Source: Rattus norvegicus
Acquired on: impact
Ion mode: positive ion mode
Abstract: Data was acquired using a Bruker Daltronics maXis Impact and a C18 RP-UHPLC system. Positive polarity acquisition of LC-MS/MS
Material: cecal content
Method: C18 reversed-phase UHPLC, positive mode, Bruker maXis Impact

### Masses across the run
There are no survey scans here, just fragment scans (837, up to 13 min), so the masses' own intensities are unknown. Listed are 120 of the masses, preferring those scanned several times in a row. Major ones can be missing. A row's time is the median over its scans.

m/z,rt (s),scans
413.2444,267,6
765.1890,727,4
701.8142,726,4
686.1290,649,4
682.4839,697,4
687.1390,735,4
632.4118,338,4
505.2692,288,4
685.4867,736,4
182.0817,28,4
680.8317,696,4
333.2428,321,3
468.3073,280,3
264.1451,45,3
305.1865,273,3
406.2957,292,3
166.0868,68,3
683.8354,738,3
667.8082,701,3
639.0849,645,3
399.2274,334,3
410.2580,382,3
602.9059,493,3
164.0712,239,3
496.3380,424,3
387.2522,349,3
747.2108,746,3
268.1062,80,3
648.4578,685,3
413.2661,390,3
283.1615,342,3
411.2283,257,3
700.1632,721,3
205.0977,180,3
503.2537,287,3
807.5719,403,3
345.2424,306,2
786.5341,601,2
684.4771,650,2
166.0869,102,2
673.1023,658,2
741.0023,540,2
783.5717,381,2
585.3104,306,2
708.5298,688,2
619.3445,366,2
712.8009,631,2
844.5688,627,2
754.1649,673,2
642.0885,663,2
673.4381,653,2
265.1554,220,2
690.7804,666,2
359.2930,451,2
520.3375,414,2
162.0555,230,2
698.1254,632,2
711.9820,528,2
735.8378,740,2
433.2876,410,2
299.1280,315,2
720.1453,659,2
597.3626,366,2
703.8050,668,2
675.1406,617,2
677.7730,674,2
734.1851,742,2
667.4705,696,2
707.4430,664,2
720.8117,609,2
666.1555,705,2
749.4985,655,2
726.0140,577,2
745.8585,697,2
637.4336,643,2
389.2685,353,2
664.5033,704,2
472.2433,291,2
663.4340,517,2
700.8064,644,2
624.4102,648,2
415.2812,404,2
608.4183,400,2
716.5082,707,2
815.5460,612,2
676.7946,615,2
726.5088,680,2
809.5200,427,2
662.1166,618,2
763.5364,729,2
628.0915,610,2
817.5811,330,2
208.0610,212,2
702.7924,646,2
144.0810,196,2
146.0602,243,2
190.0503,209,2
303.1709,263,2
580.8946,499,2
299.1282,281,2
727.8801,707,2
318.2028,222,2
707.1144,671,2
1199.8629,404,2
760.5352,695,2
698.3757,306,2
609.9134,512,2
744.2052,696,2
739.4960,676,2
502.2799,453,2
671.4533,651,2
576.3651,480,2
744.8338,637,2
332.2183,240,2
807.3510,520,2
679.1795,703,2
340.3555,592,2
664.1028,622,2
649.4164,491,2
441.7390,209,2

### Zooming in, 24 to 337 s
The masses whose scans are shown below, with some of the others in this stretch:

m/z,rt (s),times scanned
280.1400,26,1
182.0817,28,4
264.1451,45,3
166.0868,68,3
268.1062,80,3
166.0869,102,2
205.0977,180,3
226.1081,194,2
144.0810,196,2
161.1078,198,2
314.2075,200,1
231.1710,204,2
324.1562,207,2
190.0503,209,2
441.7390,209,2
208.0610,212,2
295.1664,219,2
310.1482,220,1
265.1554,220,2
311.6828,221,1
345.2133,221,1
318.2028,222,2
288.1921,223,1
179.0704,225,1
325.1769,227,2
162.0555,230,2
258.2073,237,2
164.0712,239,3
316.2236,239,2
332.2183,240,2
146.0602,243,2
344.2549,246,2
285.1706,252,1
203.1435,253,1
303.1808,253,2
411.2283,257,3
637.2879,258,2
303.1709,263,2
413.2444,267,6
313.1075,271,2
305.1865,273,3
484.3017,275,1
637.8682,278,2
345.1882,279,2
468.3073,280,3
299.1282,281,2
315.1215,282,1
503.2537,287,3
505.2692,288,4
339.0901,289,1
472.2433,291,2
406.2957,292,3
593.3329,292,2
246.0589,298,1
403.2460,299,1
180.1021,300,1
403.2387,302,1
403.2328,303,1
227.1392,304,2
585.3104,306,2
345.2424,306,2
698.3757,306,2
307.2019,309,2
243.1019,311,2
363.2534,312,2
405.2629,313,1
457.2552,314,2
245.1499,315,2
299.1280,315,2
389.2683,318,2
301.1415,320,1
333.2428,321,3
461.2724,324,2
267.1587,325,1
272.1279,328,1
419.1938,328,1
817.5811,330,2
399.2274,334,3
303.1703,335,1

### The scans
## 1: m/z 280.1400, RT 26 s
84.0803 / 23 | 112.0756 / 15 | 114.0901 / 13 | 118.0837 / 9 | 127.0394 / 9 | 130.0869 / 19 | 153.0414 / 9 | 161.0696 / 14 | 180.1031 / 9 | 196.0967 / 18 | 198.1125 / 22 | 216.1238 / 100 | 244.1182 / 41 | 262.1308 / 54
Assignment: Likely formula C11H21NO7 ([M+H]+, ion C11H22NO7+). Confidence 0.95.
Possible structures for C11H21NO7 [M+H]+ (probability): CC(C)C(NCC(=O)C(O)C(O)C(O)CO)C(=O)O 0.22; N-(1-Deoxy-1-fructosyl)valine, CC(C)C(NCC1(O)OC(CO)C(O)C1O)C(=O)O 0.20; N-(1-deoxy-fructopyranos-1-yl)-valine betaine, CC(C)C(NCC1(O)OCC(O)C(O)C1O)C(=O)O 0.19; CC(C)C(NC(C=O)C(O)C(O)C(O)CO)C(=O)O 0.08; none of these 0.31
Peak assignments: 262.1308 C11H20NO6+ loss of H2O; 244.1182 C11H18NO5+ loss of 2 H2O; 216.1238 C10H18NO4+ loss of CH2O2 + H2O; 198.1125 C10H16NO3+; 196.0967 C10H14NO3+; 180.1031 C10H14NO2+; 130.0869 C6H12NO2+ loss of C5H10O5; 127.0394 C6H7O3+; 114.0901 C6H12NO+ loss of C5H10O6; 112.0756 C6H10NO+ loss of C5H12O6; 84.0803 C5H10N+ loss of C6H12O7

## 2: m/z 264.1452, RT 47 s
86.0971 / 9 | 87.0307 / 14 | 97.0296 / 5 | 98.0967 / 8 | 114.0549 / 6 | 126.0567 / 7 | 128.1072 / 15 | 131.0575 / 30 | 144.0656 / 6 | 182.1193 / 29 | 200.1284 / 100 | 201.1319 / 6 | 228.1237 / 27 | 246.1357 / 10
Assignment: Likely formula C11H21NO6 ([M+H]+, ion C11H22NO6+). Confidence 0.98.
Possible structures for C11H21NO6 [M+H]+ (probability): CC(C)CC(NCC(=O)C(O)C(O)CO)C(=O)O 0.19; CC(C)CC(NCC1(O)OCC(O)C1O)C(=O)O (in silico) 0.16; none of these 0.65
Peak assignments: 246.1357 C11H20NO5+ loss of H2O; 228.1237 C11H18NO4+ loss of 2 H2O; 200.1284 C10H18NO3+ loss of CH2O2 + H2O; 182.1193 C10H16NO2+; 144.0656 C6H10NO3+ loss of C5H12O3; 128.1072 C7H14NO+ loss of C4H8O5; 126.0567 C6H8NO2+; 114.0549 C5H8NO2+ loss of C6H14O4; 98.0967 C6H12N+ loss of C5H10O6; 97.0296 C5H5O2+; 86.0971 C5H12N+ loss of C6H10O6

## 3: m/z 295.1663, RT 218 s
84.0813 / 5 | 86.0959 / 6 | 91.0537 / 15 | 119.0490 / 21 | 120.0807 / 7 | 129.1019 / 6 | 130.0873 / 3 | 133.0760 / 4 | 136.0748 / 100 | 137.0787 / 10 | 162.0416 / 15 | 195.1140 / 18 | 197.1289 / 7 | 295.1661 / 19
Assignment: [M+H]+ of C15H22N2O4: H-Tyr-Leu-OH, CC(C)CC(NC(=O)C(N)Cc1ccc(O)cc1)C(=O)O, or an isomer much like it. Confidence 0.91.
Peak assignments: 295.1661 precursor; 197.1289 C10H17N2O2+ loss of C5H6O2; 195.1140 C10H15N2O2+ loss of C5H8O2; 136.0748 C8H10NO+ loss of C7H13NO3; 133.0760 C8H9N2+ loss of C7H14O4; 129.1019 C6H13N2O+ loss of C9H10O3; 120.0807 C8H10N+ loss of C7H13NO4; 119.0490 C8H7O+ loss of C7H16N2O3; 91.0537 C7H7+; 86.0959 C5H12N+; 84.0813 C5H10N+

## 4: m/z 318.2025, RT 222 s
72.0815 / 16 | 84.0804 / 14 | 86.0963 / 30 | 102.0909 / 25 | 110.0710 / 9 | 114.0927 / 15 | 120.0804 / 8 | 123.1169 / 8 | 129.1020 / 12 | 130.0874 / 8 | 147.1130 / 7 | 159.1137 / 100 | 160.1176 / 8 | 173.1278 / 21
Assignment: Likely formula C14H27N3O5 ([M+H]+, ion C14H28N3O5+). Confidence 0.95. Class: Carboxylic acids and derivatives.
Possible structures for C14H27N3O5 [M+H]+ (probability): Ser-Val-Leu, CC(C)CC(NC(=O)C(NC(=O)C(N)CO)C(C)C)C(=O)O 0.13; Ser-Val-Ile, CCC(C)C(NC(=O)C(NC(=O)C(N)CO)C(C)C)C(=O)O 0.07; none of these 0.80
Peak assignments: 173.1278 C8H17N2O2+ loss of C6H11NO3; 159.1137 C7H15N2O2+ loss of C7H13NO3; 147.1130 C6H15N2O2+ loss of C8H13NO3; 130.0874 C6H12NO2+ loss of C8H16N2O3; 129.1020 C6H13N2O+ loss of C8H15NO4; 123.1169 C9H15+ loss of C5H13N3O5; 120.0804 C8H10N+; 114.0927 C6H12NO+; 110.0710 C5H8N3+; 102.0909 C5H12NO+; 86.0963 C5H12N+; 84.0804 C5H10N+; 72.0815 C4H10N+

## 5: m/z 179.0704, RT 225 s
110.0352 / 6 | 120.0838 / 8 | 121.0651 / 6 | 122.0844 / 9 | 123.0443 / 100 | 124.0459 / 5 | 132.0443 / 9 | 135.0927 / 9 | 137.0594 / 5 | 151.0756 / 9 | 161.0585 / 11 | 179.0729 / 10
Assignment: Composition C10H11O3+; not identified further. Confidence 1.00.
Peak assignments: 161.0585 C10H9O2+ loss of H2O; 151.0756 C9H11O2+ loss of CO; 137.0594 C8H9O2+ loss of C2H2O; 123.0443 C7H7O2+ loss of C3H4O; 121.0651 C8H9O+ loss of C2H2O2

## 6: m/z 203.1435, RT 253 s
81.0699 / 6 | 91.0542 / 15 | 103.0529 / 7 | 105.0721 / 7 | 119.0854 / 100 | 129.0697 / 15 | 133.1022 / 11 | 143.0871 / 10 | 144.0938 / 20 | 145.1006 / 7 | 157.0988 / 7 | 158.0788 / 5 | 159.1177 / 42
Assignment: Composition C14H19O+; not identified further. Confidence 0.99.
Peak assignments: 159.1177 C12H15+ loss of C2H4O; 145.1006 C11H13+ loss of C3H6O; 143.0871 C11H11+ loss of C3H8O; 133.1022 C10H13+ loss of C4H6O; 129.0697 C10H9+ loss of C4H10O; 119.0854 C9H11+ loss of C5H8O; 103.0529 C8H7+ loss of C6H12O; 91.0542 C7H7+ loss of C7H12O; 81.0699 C6H9+ loss of C8H10O

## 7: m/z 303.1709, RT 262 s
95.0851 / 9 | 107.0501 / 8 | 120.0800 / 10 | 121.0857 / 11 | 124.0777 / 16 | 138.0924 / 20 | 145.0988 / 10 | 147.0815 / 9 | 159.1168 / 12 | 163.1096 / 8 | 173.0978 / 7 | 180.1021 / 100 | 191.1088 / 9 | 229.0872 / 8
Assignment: Ion formula probably C17H23N2O3+. This scan alone may not settle the call. Confidence 0.85.
Peak assignments: 229.0872 C14H13O3+ loss of C3H10N2; 191.1088 C12H15O2+ loss of C5H8N2O; 180.1021 C10H14NO2+ loss of C7H9NO; 173.0978 C12H13O+ loss of C5H10N2O2; 163.1096 C6H15N2O3+ loss of C11H8; 159.1168 C12H15+ loss of C5H8N2O3; 147.0815 C10H11O+ loss of C7H12N2O2; 145.0988 C6H13N2O2+ loss of C11H10O; 138.0924 C8H12NO+ loss of C9H11NO2; 121.0857 C5H13O3+ loss of C12H10N2; 120.0800 C8H10N+ loss of C9H13NO3; 107.0501 C7H7O+ loss of C10H16N2O2; 95.0851 C7H11+

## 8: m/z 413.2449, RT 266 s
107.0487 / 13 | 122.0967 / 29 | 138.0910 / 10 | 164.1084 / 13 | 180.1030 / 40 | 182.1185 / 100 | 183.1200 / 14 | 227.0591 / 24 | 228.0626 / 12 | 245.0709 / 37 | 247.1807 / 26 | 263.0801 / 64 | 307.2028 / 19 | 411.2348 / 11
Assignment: Ion formula probably C24H33N2O4+. This scan alone may not settle the call. Confidence 0.77.
Peak assignments: 247.1807 C15H23N2O+ loss of C9H10O3; 182.1185 C10H16NO2+; 180.1030 C10H14NO2+; 164.1084 C10H14NO+; 138.0910 C8H12NO+; 122.0967 C8H12N+; 107.0487 C7H7O+

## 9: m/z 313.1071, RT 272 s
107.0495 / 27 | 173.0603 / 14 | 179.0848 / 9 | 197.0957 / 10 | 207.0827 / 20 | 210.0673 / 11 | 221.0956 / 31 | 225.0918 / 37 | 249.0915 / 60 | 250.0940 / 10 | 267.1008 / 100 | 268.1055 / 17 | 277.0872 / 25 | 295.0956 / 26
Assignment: Likely formula C18H16O5 ([M+H]+, ion C18H17O5+). Confidence 0.88.
Peak assignments: 295.0956 C18H15O4+ loss of H2O; 277.0872 C18H13O3+ loss of 2 H2O; 267.1008 C17H15O3+ loss of CH2O2; 249.0915 C17H13O2+ loss of CH2O2 + H2O; 225.0918 C15H13O2+ loss of C3H4O3; 221.0956 C16H13O+ loss of C2H4O4; 207.0827 C15H11O+ loss of C3H6O4; 197.0957 C14H13O+ loss of C4H4O4; 179.0848 C14H11+ loss of C4H6O5; 173.0603 C11H9O2+ loss of C7H8O3; 107.0495 C7H7O+

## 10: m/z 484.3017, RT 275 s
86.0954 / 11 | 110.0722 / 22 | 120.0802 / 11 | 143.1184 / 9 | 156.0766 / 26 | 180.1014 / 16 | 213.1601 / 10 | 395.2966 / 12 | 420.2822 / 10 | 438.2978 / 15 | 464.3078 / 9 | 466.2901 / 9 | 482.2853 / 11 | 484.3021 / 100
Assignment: Formula candidates: C24H42N3O7+ 0.59. The first would be C24H41N3O7 as [M+H]+. Assuming C24H42N3O7+: assigned product ions: 466.2901 C24H40N3O6+, 438.2978 C23H40N3O5+, 213.1601 C11H21N2O2+, 180.1014 C10H14NO2+, 156.0766 C6H10N3O2+, 143.1184 C7H15N2O+, 120.0802 C8H10N+, 110.0722 C5H8N3+, 86.0954 C5H12N+. Mass differences fit H2O to 466.2901, CH2O2 to 438.2978.

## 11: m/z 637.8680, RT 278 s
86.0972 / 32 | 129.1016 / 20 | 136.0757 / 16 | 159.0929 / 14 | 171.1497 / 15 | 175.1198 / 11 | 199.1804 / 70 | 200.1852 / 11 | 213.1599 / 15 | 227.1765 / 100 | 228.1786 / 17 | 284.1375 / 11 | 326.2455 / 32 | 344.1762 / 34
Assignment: By mass alone: 86.0972 C5H12N+. Possible markers: 86.0972 (leucine or isoleucine immonium).

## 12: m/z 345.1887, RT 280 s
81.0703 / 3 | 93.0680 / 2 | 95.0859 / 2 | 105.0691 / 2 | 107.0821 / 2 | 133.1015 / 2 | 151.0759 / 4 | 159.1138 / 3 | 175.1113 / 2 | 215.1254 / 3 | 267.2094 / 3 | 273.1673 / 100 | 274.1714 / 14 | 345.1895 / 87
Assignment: Likely formula C15H30O7 ([M+Na]+, ion C15H30NaO7+). Confidence 0.94.
Possible structures for C15H30O7 [M+Na]+ (probability): CC(O)COC(C)COC(C)COC(C)COCCC(=O)O 0.22; CC(O)COC(C)COC(C)COC(C)COC(C)C(=O)O (in silico) 0.12; CCCCOCCOCCOCCOCCOCCC(=O)O 0.07; none of these 0.59

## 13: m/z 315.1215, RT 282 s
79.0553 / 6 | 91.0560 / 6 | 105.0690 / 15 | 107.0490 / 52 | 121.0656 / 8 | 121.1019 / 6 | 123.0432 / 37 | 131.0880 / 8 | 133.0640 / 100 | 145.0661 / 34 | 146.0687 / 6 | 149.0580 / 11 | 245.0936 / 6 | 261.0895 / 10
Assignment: Likely formula C18H18O5 ([M+H]+, ion C18H19O5+). Confidence 0.91.
Possible structures for C18H18O5 [M+H]+ (probability): 5-Hydroxyenterolactone, O=C1OCC(Cc2cccc(O)c2)C1Cc1cc(O)cc(O)c1 0.21; 4'-Hydroxyenterolactone, O=C1OCC(Cc2ccc(O)c(O)c2)C1Cc1cccc(O)c1 0.10; 4-Hydroxyenterolactone, O=C1OCC(Cc2cccc(O)c2)C1Cc1ccc(O)c(O)c1 0.08; 2-Hydroxyenterolactone, O=C1OCC(Cc2cccc(O)c2)C1Cc1cccc(O)c1O 0.04; 6-Hydroxyenterolactone, O=C1OCC(Cc2cccc(O)c2)C1Cc1cc(O)ccc1O 0.04; none of these 0.53
Peak assignments: 261.0895 C18H13O2+ loss of 3 H2O; 149.0580 C9H9O2+ loss of C9H10O3; 145.0661 C10H9O+ loss of C8H10O4; 133.0640 C9H9O+ loss of C9H10O4; 123.0432 C7H7O2+ loss of C11H12O3; 121.1019 C9H13+ loss of C9H6O5; 121.0656 C8H9O+ loss of C10H10O4; 107.0490 C7H7O+; 105.0690 C8H9+; 91.0560 C7H7+; 79.0553 C6H7+

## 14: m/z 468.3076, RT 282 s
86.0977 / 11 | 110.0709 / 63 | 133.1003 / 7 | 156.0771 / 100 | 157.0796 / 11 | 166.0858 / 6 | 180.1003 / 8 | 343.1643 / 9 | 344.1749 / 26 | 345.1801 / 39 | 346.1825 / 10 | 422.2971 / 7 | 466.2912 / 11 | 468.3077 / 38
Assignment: Likely formula C24H41N3O6 ([M+H]+, ion C24H42N3O6+). This scan alone may not settle the call. Confidence 0.72.
Possible structures for C24H41N3O6 [M+H]+ (probability): CCCCCCCCC1OOC(CCCCCCCC(=O)NC(Cc2cnc[nH]2)C(=O)O)O1 (in silico) 0.14; none of these 0.86
Peak assignments: 468.3077 precursor; 422.2971 C23H40N3O4+ loss of CH2O2; 180.1003 C10H14NO2+; 166.0858 C9H12NO2+; 156.0771 C6H10N3O2+; 133.1003 C10H13+; 110.0709 C5H8N3+; 86.0977 C5H12N+

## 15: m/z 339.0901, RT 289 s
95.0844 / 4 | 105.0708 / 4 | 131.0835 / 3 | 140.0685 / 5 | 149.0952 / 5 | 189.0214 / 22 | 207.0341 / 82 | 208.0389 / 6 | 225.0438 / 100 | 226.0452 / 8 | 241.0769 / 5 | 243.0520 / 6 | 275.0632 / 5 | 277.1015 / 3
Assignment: Likely siloxane background ion. Confidence 0.95.

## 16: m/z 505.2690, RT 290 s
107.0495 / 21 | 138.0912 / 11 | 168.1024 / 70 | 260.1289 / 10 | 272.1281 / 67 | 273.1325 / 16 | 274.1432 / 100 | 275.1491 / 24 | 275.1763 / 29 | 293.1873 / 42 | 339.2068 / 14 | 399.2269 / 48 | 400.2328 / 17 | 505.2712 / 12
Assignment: Likely formula C30H36N2O5 ([M+H]+, ion C30H37N2O5+). Confidence 0.75.
Peak assignments: 505.2712 precursor; 399.2269 C23H31N2O4+ loss of C7H6O; 274.1432 C16H20NO3+; 272.1281 C16H18NO3+; 260.1289 C15H18NO3+; 168.1024 C9H14NO2+; 138.0912 C8H12NO+; 107.0495 C7H7O+

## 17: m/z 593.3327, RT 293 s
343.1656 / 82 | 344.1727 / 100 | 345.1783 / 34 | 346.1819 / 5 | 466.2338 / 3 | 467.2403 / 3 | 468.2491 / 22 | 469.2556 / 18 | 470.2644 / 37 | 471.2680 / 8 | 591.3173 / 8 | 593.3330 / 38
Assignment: Likely formula C33H44N4O6 ([M+H]+, ion C33H45N4O6+). Confidence 0.88. Class: Tetrapyrroles and derivatives.
Possible structures for C33H44N4O6 [M+H]+ (probability): CCC1=C(C)C(=O)NC1CC1=NC(=Cc2[nH]c(CC3NC(=O)C(CC)C3C)c(C)c2CCC(=O)O)C(CCC(=O)O)=C1C (in silico) 0.12; CCC=C(C)C(Cc1[nH]c(C=C2N=C(CC3NC(=O)C(C)=C3CC)C(C)=C2CCC(=O)O)c(CCC(=O)O)c1C)NC=O 0.04; none of these 0.84
Peak assignments: 593.3330 precursor; 469.2556 C28H37O6+ loss of C5H8N4

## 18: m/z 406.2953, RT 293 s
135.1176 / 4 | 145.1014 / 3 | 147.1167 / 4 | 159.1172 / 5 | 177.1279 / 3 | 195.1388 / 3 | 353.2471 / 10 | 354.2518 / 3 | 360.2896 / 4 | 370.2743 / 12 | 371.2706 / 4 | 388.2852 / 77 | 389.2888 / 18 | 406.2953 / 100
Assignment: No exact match. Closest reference: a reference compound, COC(=O)CCC(C)C1CCC2C3CC(=O)C4CC(O)CCC4(C)C3CCC12C ([M+H]+ 405.2999), shifted by +0.9952 (+N -CH). 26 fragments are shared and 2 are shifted. So [M+H]+ of C24H39NO4. The link is tentative.
Peak assignments: 406.2953 precursor; 388.2852 C24H38NO3+ loss of H2O; 370.2743 C24H36NO2+ loss of 2 H2O; 177.1279 C12H17O+; 159.1172 C12H15+; 147.1167 C11H15+; 145.1014 C11H13+; 135.1176 C10H15+

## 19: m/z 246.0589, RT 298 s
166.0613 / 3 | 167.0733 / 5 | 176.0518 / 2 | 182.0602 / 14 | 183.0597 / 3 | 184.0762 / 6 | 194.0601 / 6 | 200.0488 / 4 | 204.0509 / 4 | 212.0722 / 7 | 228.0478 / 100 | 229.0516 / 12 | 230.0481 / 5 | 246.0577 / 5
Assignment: Likely formula C13H11NO2S ([M+H]+, ion C13H12NO2S+). This scan alone may not settle the call. Confidence 0.75.
Peak assignments: 246.0577 precursor; 228.0478 C13H10NOS+ loss of H2O; 212.0722 C13H10NO2+ loss of H2S; 194.0601 C13H8NO+; 184.0762 C12H10NO+ loss of CH2OS; 182.0602 C12H8NO+ loss of CH4OS

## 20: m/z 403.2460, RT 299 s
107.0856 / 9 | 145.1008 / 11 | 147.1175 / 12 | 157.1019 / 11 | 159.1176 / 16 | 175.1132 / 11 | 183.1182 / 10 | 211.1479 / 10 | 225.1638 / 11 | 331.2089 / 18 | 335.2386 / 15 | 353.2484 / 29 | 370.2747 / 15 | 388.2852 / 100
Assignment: Ion formula probably C24H35O5+.

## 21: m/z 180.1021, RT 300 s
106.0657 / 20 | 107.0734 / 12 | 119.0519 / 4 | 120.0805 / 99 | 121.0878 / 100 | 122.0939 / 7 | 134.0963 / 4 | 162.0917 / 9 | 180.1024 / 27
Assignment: Likely formula C10H13NO2 ([M+H]+, ion C10H14NO2+). Confidence 0.81.
Peak assignments: 180.1024 precursor; 162.0917 C10H12NO+ loss of H2O; 120.0805 C8H10N+ loss of C2H4O2; 106.0657 C7H8N+ loss of C3H6O2

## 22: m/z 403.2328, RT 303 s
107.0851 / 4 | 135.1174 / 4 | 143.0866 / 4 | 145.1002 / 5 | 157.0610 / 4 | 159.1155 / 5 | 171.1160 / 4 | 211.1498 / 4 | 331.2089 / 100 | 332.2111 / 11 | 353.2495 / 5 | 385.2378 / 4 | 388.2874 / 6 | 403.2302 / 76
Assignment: Ion formula probably C18H36NaO8+. This scan alone may not settle the call. Confidence 0.66.
Possible structures for C18H36O8 [M+Na]+ (probability): CCC(C)COCCOCCOCCOCCOCCOCCC(=O)O 0.15; CC(O)COC(C)COC(C)COC(C)COC(C)COCCC(=O)O 0.15; CCCCCOCCOCCOCCOCCOCCOCCC(=O)O 0.03; none of these 0.67
Peak assignments: 403.2302 precursor; 135.1174 C10H15+; 107.0851 C8H11+

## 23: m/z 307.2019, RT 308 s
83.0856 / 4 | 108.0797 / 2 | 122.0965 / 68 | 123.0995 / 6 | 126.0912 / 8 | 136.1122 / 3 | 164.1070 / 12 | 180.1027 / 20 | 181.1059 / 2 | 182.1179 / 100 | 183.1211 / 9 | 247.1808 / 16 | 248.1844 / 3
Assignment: Ion formula probably C17H27N2O3+. Confidence 0.51.
Peak assignments: 247.1808 C15H23N2O+ loss of C2H4O2; 182.1179 C10H16NO2+ loss of C7H11NO; 180.1027 C10H14NO2+ loss of C7H13NO; 164.1070 C10H14NO+ loss of C7H13NO2; 126.0912 C7H12NO+ loss of C10H15NO2; 122.0965 C8H12N+ loss of C9H15NO3; 83.0856 C6H11+

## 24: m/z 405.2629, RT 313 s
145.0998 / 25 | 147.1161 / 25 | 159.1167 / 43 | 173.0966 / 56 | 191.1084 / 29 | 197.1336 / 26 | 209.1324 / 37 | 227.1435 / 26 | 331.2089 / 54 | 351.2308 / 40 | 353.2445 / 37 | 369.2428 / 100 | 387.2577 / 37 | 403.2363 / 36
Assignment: Likely formula C24H36O5 ([M+H]+, ion C24H37O5+). Confidence 0.82.
Peak assignments: 369.2428 C24H33O3+ loss of 2 H2O; 351.2308 C24H31O2+ loss of 3 H2O; 227.1435 C16H19O+ loss of C8H18O4; 209.1324 C16H17+; 197.1336 C15H17+; 191.1084 C12H15O2+; 173.0966 C12H13O+; 159.1167 C12H15+; 147.1161 C11H15+; 145.0998 C11H13+

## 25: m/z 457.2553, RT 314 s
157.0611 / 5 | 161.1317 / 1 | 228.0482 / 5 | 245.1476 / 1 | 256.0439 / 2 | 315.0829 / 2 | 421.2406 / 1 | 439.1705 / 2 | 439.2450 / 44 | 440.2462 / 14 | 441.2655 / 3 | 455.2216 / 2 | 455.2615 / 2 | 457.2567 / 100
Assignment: Likely formula C25H38O6 ([M+Na]+, ion C25H38NaO6+). This scan alone may not settle the call. Confidence 0.90.
Peak assignments: 457.2567 precursor; 439.2450 C25H36NaO5+ loss of H2O; 157.0611 C9H10NaO+

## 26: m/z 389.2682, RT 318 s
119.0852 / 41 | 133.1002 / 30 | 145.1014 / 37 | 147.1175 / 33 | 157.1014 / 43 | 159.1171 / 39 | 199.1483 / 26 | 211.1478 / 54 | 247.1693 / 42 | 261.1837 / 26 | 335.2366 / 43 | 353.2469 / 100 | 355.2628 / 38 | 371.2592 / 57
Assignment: Likely formula C24H40O6 ([M+H-2H2O]+, ion C24H37O4+). Confidence 0.81.
Possible structures (probability): 3beta,7alpha,12alpha-Trihydroxychol-5-en-24-oic Acid, CC(CCC(=O)O)C1CCC2C3C(O)C=C4CC(O)CCC4(C)C3CC(O)C12C as [M+H-H2O]+ 0.11; CC(CCC(=O)O)C1CCC2C3C(O)C(O)C4CC(O)CCC4(C)C3CC(O)C12C as [M+H-2H2O]+ 0.05; CC(CCC(=O)O)C1CCC2C3C(=O)C(O)C4CC(O)CCC4(C)C3CCC12C as [M+H-H2O]+ 0.04; none of these 0.80
Peak assignments: 371.2592 C24H35O3+ loss of H2O; 353.2469 C24H33O2+ loss of 2 H2O; 335.2366 C24H31O+ loss of 3 H2O; 261.1837 C17H25O2+ loss of C7H12O2; 247.1693 C16H23O2+ loss of C8H14O2; 211.1478 C16H19+ loss of C8H18O4; 199.1483 C15H19+ loss of C9H18O4; 159.1171 C12H15+; 157.1014 C12H13+; 147.1175 C11H15+; 145.1014 C11H13+; 133.1002 C10H13+; 119.0852 C9H11+

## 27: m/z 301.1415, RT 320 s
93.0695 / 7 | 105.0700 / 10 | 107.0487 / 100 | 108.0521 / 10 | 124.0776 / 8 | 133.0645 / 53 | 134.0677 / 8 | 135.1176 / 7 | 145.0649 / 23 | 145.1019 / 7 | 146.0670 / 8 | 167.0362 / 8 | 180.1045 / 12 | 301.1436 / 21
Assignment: Ion formula probably C18H21O4+. This scan alone may not settle the call. Confidence 0.83.
Peak assignments: 301.1436 precursor; 145.1019 C11H13+ loss of C7H8O4; 145.0649 C10H9O+ loss of C8H12O3; 135.1176 C10H15+ loss of C8H6O4; 133.0645 C9H9O+ loss of C9H12O3; 107.0487 C7H7O+ loss of C11H14O3; 105.0700 C8H9+ loss of C10H12O4; 93.0695 C7H9+

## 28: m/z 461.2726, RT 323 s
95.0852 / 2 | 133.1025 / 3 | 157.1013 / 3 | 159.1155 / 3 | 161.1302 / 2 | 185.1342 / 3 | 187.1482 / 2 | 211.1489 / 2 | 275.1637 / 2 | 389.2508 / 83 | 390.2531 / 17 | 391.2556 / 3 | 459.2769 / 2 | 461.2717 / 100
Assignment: Likely formula C21H42O9 ([M+Na]+, ion C21H42NaO9+). Confidence 0.74.
Possible structures for C21H42O9 [M+Na]+ (probability): CC(O)COC(C)COC(C)COC(C)COC(C)COC(C)COCCC(=O)O 0.24; CC(O)COC(C)COC(C)COC(C)COC(C)COC(C)COC(C)C(=O)O (in silico) 0.11; none of these 0.65

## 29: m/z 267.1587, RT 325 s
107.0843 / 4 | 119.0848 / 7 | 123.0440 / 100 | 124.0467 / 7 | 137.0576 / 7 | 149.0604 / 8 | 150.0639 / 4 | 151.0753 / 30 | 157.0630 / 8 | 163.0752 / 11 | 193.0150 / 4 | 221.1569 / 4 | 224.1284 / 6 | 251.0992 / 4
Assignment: Likely formula C15H22O4 ([M+H]+, ion C15H23O4+). Confidence 0.88.
Peak assignments: 163.0752 C10H11O2+ loss of C5H12O2; 151.0753 C9H11O2+ loss of C6H12O2; 149.0604 C9H9O2+ loss of C6H14O2; 123.0440 C7H7O2+ loss of C8H16O2; 119.0848 C9H11+ loss of C6H12O4; 107.0843 C8H11+ loss of C7H12O4

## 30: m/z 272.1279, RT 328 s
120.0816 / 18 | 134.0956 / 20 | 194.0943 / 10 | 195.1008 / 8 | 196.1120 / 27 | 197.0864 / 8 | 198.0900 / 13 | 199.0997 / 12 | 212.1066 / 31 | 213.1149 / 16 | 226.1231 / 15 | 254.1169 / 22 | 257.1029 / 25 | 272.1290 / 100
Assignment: Formula C16H17NO3 ([M+H]+), rings plus double bonds: 9. No structure assigned.
Peak assignments: 272.1290 precursor; 254.1169 C16H16NO2+ loss of H2O; 226.1231 C15H16NO+ loss of CH2O2; 212.1066 C14H14NO+ loss of C2H4O2; 198.0900 C13H12NO+ loss of C3H6O2; 196.1120 C14H14N+ loss of C2H4O3; 195.1008 C11H15O3+ loss of C5H3N; 134.0956 C9H12N+ loss of C7H6O3; 120.0816 C8H10N+ loss of C8H8O3

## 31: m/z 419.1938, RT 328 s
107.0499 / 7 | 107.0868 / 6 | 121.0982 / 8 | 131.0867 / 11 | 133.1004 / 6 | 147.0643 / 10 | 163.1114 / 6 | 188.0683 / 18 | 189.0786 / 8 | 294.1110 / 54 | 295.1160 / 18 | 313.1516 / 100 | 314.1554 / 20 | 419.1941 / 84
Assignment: Ion formula probably C23H28N2NaO4+. Confidence 0.64.
Peak assignments: 419.1941 precursor; 163.1114 C11H15O+; 147.0643 C6H11O4+; 131.0867 C10H11+; 107.0868 C8H11+; 107.0499 C7H7O+

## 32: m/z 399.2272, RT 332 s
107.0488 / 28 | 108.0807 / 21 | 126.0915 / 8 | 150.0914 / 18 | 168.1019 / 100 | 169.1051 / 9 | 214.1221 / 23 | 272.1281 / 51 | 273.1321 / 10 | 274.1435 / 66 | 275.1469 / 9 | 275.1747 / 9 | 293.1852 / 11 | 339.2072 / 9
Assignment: Likely formula C23H30N2O4 ([M+H]+, ion C23H31N2O4+). Confidence 0.95.
Peak assignments: 339.2072 C21H27N2O2+ loss of C2H4O2; 293.1852 C16H25N2O3+ loss of C7H6O; 275.1747 C16H23N2O2+ loss of C7H8O2; 274.1435 C16H20NO3+ loss of C7H11NO; 272.1281 C16H18NO3+ loss of C7H13NO; 214.1221 C14H16NO+ loss of C9H15NO3; 168.1019 C9H14NO2+; 150.0914 C9H12NO+; 126.0915 C7H12NO+; 108.0807 C7H10N+; 107.0488 C7H7O+

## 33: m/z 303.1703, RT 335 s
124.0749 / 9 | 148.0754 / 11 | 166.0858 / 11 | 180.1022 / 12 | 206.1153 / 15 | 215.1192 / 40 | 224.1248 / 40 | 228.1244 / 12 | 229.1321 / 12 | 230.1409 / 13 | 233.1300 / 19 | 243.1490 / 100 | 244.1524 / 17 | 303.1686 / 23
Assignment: Likely formula C17H22N2O3 ([M+H]+, ion C17H23N2O3+). Confidence 0.94.
Possible structures for C17H22N2O3 [M+H]+ (probability): CCC1=C(C)C(=O)NC1=Cc1[nH]c(C)c(CCC(=O)O)c1C 0.15; CCC1=C(CC)C(=Cc2[nH]cc(CCC(=O)O)c2C)NC1=O 0.05; CCC1=C(C)C(=O)NC1=Cc1cc(C)c(CCCC(=O)O)[nH]1 0.03; none of these 0.77
Peak assignments: 303.1686 precursor; 243.1490 C15H19N2O+ loss of C2H4O2; 233.1300 C13H17N2O2+ loss of C4H6O; 229.1321 C14H17N2O+ loss of C3H6O2; 215.1192 C13H15N2O+ loss of C4H8O2; 206.1153 C12H16NO2+ loss of C5H7NO; 180.1022 C10H14NO2+ loss of C7H9NO; 166.0858 C9H12NO2+ loss of C8H11NO; 148.0754 C9H10NO+ loss of C8H13NO2; 124.0749 C7H10NO+ loss of C10H13NO2

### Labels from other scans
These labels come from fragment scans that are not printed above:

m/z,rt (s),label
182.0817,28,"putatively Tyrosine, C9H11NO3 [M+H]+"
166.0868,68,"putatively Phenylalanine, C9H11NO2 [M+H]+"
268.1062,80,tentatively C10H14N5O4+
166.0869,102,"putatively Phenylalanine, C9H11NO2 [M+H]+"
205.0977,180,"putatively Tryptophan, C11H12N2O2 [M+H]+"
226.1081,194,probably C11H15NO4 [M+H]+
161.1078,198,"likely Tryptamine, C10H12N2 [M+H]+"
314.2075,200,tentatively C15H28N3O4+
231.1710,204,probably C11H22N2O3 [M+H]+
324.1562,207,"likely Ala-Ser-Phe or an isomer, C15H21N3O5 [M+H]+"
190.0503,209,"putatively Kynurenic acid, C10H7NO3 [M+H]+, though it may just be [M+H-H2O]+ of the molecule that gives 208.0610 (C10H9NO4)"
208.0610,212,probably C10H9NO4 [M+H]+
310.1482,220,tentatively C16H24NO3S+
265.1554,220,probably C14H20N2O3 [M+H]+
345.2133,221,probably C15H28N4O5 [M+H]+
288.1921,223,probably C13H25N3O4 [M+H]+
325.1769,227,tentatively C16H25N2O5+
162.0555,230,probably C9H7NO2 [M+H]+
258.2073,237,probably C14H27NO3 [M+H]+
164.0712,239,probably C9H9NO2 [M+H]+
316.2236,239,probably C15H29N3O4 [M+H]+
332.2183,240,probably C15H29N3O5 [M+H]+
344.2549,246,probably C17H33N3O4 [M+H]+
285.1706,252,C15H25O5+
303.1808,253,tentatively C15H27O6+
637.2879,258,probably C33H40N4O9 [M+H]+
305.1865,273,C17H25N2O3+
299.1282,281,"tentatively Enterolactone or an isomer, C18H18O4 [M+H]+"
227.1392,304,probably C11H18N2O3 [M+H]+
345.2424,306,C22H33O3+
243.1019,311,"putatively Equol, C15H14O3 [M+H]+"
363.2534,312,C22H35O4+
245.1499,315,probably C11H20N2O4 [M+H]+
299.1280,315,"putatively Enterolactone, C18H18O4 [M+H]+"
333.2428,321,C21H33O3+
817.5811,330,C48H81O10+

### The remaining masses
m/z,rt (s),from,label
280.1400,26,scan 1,probably C11H21NO7 [M+H]+
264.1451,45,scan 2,probably C11H21NO6 [M+H]+
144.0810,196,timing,probably [M+H-NH3]+ of the molecule that gives 161.1078 (likely Tryptamine)
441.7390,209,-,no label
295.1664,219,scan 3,"H-Tyr-Leu-OH or an isomer, C15H22N2O4 [M+H]+"
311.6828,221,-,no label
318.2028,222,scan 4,probably C14H27N3O5 [M+H]+
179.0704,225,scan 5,C10H11O3+
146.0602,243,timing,probably [M+H-H2O]+ of the molecule that gives 164.0712 (C9H9NO2)
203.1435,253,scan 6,C14H19O+
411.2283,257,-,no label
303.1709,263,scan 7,tentatively C17H23N2O3+
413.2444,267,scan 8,tentatively C24H33N2O4+
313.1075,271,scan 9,probably C18H16O5 [M+H]+
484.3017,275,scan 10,no label
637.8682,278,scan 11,no label
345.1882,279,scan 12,probably C15H30O7 [M+Na]+
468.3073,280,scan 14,probably C24H41N3O6 [M+H]+
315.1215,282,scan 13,probably C18H18O5 [M+H]+
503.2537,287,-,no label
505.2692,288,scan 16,probably C30H36N2O5 [M+H]+
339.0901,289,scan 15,probably a siloxane background ion
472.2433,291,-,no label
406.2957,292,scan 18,probably C24H39NO4 [M+H]+
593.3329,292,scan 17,probably C33H44N4O6 [M+H]+
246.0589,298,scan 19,probably C13H11NO2S [M+H]+
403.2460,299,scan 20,tentatively C24H35O5+
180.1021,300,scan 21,probably C10H13NO2 [M+H]+
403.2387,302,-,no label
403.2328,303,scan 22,tentatively C18H36NaO8+
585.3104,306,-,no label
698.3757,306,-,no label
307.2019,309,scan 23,tentatively C17H27N2O3+
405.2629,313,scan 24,probably C24H36O5 [M+H]+
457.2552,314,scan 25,probably C25H38O6 [M+Na]+
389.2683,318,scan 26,probably C24H40O6 [M+H-2H2O]+
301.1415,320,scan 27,tentatively C18H21O4+
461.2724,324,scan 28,probably C21H42O9 [M+Na]+
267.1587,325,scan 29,probably C15H22O4 [M+H]+
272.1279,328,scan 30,probably C16H17NO3 [M+H]+
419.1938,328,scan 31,tentatively C23H28N2NaO4+
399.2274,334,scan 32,probably C23H30N2O4 [M+H]+
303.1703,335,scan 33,probably C17H22N2O3 [M+H]+

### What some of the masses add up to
- At 198 s, 2 masses probably come from one molecule, likely Tryptamine (C10H12N2): 161.1078 [M+H]+ and 144.0810 [M+H-NH3]+.
- At 239 s, 2 masses probably come from one molecule, C9H9NO2: 164.0712 [M+H]+ and 146.0602 [M+H-H2O]+.